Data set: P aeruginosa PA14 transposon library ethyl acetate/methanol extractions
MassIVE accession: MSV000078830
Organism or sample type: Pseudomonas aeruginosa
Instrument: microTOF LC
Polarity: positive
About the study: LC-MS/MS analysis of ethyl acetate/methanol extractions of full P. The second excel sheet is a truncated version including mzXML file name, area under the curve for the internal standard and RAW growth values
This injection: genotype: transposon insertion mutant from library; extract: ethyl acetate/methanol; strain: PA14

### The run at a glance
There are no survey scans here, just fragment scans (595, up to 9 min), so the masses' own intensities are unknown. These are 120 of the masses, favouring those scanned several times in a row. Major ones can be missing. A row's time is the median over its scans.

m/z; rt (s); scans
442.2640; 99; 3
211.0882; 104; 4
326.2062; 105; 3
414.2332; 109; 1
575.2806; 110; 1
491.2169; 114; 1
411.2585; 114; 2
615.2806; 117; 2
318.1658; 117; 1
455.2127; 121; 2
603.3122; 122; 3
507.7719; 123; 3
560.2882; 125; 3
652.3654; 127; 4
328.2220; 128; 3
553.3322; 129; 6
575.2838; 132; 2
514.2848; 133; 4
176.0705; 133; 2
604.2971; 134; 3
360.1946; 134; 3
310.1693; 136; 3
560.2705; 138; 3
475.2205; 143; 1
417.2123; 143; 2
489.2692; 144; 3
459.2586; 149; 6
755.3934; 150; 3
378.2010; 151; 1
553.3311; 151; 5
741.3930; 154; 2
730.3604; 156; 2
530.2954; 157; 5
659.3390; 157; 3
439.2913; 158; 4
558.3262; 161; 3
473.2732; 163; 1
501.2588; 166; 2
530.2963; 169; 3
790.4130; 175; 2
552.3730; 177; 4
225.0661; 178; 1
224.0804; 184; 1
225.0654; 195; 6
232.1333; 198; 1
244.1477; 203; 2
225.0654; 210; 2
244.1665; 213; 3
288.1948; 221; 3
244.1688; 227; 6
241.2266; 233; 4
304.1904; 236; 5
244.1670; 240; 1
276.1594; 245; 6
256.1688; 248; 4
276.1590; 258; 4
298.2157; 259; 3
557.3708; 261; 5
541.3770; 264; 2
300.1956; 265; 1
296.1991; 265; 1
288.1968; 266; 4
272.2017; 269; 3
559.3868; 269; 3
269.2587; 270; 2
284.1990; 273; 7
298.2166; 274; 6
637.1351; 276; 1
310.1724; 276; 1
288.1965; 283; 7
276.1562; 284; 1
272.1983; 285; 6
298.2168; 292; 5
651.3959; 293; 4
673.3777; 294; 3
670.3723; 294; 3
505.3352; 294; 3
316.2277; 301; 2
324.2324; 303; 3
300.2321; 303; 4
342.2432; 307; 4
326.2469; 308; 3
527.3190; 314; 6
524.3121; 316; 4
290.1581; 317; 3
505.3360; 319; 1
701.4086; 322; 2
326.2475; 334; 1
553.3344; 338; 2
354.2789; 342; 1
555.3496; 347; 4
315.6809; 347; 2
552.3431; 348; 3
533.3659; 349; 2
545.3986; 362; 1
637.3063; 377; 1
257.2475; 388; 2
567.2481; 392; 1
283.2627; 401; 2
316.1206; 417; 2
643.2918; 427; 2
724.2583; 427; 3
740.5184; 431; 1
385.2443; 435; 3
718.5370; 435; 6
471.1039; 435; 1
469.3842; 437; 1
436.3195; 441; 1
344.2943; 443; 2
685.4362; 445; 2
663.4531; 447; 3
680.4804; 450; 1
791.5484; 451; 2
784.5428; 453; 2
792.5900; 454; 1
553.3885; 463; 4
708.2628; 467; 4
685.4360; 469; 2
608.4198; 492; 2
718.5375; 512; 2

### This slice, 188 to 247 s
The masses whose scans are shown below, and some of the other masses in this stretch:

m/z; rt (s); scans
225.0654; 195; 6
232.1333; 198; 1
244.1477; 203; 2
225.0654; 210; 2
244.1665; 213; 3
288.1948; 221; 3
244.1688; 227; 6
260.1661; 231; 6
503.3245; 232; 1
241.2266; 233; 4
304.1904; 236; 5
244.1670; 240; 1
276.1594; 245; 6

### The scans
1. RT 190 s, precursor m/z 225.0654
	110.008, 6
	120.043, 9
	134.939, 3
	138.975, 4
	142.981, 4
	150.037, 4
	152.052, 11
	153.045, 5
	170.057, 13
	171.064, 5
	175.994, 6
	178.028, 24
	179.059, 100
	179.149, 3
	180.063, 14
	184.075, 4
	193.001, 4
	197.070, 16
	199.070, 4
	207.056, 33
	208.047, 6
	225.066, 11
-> Likely formula C13H8N2O2 ([M+H]+, ion C13H9N2O2+). Estimated probability 0.86.
Peak formulas, by exact mass:
- 120.043 C7H6NO+
- 179.059 C12H7N2+ loss of CH2O2
- 197.070 C12H9N2O+ loss of CO
- 207.056 C13H7N2O+ loss of H2O
- 225.066 precursor
Chance of each structure for C13H8N2O2 [M+H]+:
- phenazine-1-carboxylic acid, O=C(O)c1cccc2nc3ccccc3nc12 (39%)
- not listed (61%)

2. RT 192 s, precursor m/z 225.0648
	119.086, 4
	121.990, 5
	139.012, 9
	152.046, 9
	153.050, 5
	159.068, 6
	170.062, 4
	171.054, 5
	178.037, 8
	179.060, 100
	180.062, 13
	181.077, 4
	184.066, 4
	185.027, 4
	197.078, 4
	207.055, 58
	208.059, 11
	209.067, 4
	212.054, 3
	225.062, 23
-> [M+H]+ of C13H8N2O2; a weak lead is phenazine-1-carboxylic acid, O=C(O)c1cccc2nc3ccccc3nc12 or something close to it. This scan alone may not settle the call. Estimated probability 0.59.
Peak formulas, by exact mass:
- 170.062 C11H8NO+ loss of C2HNO
- 171.054 C10H7N2O+ loss of C3H2O
- 179.060 C12H7N2+ loss of CH2O2
- 207.055 C13H7N2O+ loss of H2O
Chance of each structure for C13H8N2O2 [M+H]+:
- phenazine-1-carboxylic acid, O=C(O)c1cccc2nc3ccccc3nc12 (38%)
- not listed (62%)

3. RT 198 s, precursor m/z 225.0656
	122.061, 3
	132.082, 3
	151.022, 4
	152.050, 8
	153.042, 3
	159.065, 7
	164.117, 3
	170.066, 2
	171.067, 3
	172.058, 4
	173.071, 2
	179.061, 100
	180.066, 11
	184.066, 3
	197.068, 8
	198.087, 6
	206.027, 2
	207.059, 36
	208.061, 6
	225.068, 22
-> [M+H]+ of C13H8N2O2, probably phenazine-1-carboxylic acid, O=C(O)c1cccc2nc3ccccc3nc12. This scan alone may not settle the call. Estimated probability 0.76.
Peak formulas, by exact mass:
- 152.050 C11H6N+ loss of C2H3NO2
- 179.061 C12H7N2+ loss of CH2O2
- 225.068 precursor
Chance of each structure for C13H8N2O2 [M+H]+:
- phenazine-1-carboxylic acid, O=C(O)c1cccc2nc3ccccc3nc12 (76%)
- not listed (24%)

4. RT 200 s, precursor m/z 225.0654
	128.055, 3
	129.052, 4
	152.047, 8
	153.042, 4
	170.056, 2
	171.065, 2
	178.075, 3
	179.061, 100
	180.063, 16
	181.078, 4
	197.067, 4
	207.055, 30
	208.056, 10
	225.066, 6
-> Tentatively phenazine-1-carboxylic acid, O=C(O)c1cccc2nc3ccccc3nc12 (C13H8N2O2, [M+H]+). This scan alone may not settle the call. Estimated probability 0.64.
Peak formulas, by exact mass:
- 179.061 C12H7N2+ loss of CH2O2
- 207.055 C13H7N2O+ loss of H2O
- 225.066 precursor
Chance of each structure for C13H8N2O2 [M+H]+:
- phenazine-1-carboxylic acid, O=C(O)c1cccc2nc3ccccc3nc12 (64%)
- not listed (36%)

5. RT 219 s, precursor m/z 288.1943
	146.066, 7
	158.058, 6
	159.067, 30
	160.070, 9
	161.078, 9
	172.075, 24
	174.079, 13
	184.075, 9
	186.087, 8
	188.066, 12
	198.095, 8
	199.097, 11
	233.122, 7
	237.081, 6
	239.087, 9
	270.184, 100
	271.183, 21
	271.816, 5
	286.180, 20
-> Ion formula probably C18H26NO2+. This scan alone may not settle the call. Estimated probability 0.73.
Peak formulas, by exact mass:
- 158.058 C10H8NO+
- 172.075 C11H10NO+
- 270.184 C18H24NO+ loss of H2O

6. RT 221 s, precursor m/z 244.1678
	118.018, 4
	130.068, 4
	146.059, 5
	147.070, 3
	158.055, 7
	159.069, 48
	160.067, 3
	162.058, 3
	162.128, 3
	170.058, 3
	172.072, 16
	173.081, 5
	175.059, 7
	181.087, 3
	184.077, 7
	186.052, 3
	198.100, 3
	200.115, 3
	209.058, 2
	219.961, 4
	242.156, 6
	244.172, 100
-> Likely formula C16H21NO ([M+H]+, ion C16H22NO+). Estimated probability 0.81.
Peak formulas, by exact mass:
- 146.059 C9H8NO+ loss of C7H14
- 162.128 C11H16N+ loss of C5H6O
- 244.172 precursor
Chance of each structure for C16H21NO [M+H]+:
- HHQ, CCCCCCCc1cc(=O)c2ccccc2[nH]1 (6%)
- 2-(5-methylhexyl)-1H-quinolin-4-one, CC(C)CCCCc1cc(=O)c2ccccc2[nH]1 (4%)
- 2-hexyl-3-methyl-1H-quinolin-4-one, CCCCCCc1[nH]c2ccccc2c(=O)c1C (in silico) (3%)
- not listed (87%)

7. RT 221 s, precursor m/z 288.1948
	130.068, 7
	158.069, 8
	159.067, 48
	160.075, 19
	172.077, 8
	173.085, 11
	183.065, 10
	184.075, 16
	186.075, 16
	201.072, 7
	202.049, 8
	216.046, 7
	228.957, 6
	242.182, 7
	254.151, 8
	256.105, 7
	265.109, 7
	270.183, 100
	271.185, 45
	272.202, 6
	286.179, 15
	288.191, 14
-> Ion formula probably C18H26NO2+. This scan alone may not settle the call. Estimated probability 0.90.
Peak formulas, by exact mass:
- 160.075 C10H10NO+
- 172.077 C11H10NO+
- 270.183 C18H24NO+ loss of H2O

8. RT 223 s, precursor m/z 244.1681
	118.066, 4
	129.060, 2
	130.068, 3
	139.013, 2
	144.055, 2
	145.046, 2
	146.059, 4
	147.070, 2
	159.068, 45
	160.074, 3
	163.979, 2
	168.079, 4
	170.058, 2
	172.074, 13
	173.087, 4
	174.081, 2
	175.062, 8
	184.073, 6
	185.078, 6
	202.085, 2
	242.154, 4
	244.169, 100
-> [M+H]+ of C16H21NO, probably HHQ, CCCCCCCc1cc(=O)c2ccccc2[nH]1. Estimated probability 0.83.
Peak formulas, by exact mass:
- 118.066 C8H8N+
- 146.059 C9H8NO+ from *c1cc(=O)c2ccccc2[nH]1
- 172.074 C11H10NO+ from *CCc1cc(=O)c2ccccc2[nH]1
- 244.169 precursor
Chance of each structure for C16H21NO [M+H]+:
- HHQ, CCCCCCCc1cc(=O)c2ccccc2[nH]1 (83%)
- not listed (17%)

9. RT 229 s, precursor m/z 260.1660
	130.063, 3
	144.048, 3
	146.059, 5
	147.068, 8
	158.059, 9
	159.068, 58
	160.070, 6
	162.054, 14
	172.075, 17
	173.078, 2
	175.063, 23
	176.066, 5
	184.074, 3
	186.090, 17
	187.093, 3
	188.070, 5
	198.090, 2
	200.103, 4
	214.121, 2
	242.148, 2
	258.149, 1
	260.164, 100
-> Reads as calcium adduct ion (CaC15H26N+). Estimated probability 0.70.

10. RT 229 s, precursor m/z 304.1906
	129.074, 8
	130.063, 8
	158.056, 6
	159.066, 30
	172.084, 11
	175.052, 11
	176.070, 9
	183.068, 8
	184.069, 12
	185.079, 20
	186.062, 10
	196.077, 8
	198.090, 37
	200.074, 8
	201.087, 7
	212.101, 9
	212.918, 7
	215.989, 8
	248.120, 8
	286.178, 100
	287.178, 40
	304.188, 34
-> Ion formula probably C18H26NO3+. This scan alone may not settle the call.

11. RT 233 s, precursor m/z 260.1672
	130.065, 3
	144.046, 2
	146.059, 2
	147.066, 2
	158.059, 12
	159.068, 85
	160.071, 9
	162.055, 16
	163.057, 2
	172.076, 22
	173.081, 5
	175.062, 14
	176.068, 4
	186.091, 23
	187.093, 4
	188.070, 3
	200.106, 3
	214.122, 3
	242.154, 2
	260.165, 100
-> Reads as calcium adduct ion (CaC15H26N+). Estimated probability 0.70.

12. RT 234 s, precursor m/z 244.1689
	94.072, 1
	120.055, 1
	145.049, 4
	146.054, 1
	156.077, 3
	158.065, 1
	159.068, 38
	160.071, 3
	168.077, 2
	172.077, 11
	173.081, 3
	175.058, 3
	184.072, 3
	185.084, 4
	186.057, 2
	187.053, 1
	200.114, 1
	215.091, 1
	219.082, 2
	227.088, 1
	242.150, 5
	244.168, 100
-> [M+H]+ of C16H21NO, probably HHQ, CCCCCCCc1cc(=O)c2ccccc2[nH]1. This scan alone may not settle the call. Estimated probability 0.78.
Peak formulas, by exact mass:
- 172.077 C11H10NO+ from *CCc1cc(=O)c2ccccc2[nH]1
- 244.168 precursor
Chance of each structure for C16H21NO [M+H]+:
- HHQ, CCCCCCCc1cc(=O)c2ccccc2[nH]1 (78%)
- not listed (22%)

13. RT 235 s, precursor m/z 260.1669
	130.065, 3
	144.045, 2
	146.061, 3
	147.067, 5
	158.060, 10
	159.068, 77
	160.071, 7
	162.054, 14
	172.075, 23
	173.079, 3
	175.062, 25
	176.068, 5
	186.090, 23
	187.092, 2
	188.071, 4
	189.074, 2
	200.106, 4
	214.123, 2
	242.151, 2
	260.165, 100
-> Reads as calcium adduct ion (CaC15H26N+). Estimated probability 0.70.

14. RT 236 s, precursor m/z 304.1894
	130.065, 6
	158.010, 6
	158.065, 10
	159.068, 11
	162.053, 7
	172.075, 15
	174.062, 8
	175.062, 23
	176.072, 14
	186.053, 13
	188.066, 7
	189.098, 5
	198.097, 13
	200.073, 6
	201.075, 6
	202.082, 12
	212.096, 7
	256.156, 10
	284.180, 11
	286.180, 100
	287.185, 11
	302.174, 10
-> Ion formula probably C18H26NO3+. Estimated probability 0.61.
Peak formulas, by exact mass:
- 130.065 C9H8N+
- 162.053 C9H8NO2+
- 172.075 C11H10NO+
- 176.072 C10H10NO2+
- 286.180 C18H24NO2+ loss of H2O

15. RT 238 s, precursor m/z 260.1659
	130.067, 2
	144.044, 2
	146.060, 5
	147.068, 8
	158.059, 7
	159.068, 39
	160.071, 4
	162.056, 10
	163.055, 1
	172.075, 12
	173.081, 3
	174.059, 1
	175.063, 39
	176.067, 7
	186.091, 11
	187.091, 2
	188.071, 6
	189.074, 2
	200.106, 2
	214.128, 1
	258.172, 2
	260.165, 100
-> Reads as calcium adduct ion (CaC15H26N+). Estimated probability 0.70.

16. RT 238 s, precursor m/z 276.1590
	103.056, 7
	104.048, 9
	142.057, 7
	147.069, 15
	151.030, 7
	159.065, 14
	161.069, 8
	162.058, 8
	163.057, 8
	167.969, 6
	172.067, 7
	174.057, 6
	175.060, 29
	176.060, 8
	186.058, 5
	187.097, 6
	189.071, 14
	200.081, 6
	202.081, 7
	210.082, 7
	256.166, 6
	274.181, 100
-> Ion formula probably C16H22NO3+. This scan alone may not settle the call. Much of the strong signal is not assigned to this ion.

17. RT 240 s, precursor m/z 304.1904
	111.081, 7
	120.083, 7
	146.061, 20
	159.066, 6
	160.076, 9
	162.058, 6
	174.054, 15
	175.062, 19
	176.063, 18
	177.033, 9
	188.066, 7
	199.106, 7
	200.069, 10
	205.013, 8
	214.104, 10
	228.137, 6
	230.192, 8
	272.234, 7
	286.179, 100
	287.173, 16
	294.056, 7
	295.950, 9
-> Ion formula probably C18H26NO3+. Estimated probability 0.77.
Peak formulas, by exact mass:
- 111.081 C7H11O+
- 146.061 C9H8NO+
- 160.076 C10H10NO+
- 174.054 C10H8NO2+
- 228.137 C15H18NO+ loss of C3H8O2
- 230.192 C16H24N+ loss of C2H2O3
- 286.179 C18H24NO2+ loss of H2O

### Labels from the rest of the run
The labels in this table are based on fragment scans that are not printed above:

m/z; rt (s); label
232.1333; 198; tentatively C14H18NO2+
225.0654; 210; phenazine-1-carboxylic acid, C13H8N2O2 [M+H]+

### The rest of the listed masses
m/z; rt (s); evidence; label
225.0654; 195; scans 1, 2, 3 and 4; likely phenazine-1-carboxylic acid, C13H8N2O2 [M+H]+
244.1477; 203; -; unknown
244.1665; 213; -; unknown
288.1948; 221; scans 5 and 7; tentatively C18H26NO2+
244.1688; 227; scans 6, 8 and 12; likely HHQ, C16H21NO [M+H]+
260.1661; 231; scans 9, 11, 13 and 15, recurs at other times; probably a calcium adduct ion (perhaps background, or a peak's tail)
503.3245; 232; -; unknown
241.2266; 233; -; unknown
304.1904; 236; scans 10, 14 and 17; tentatively C18H26NO3+
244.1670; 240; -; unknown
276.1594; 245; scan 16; tentatively C16H22NO3+ (the spectrum may be mixed)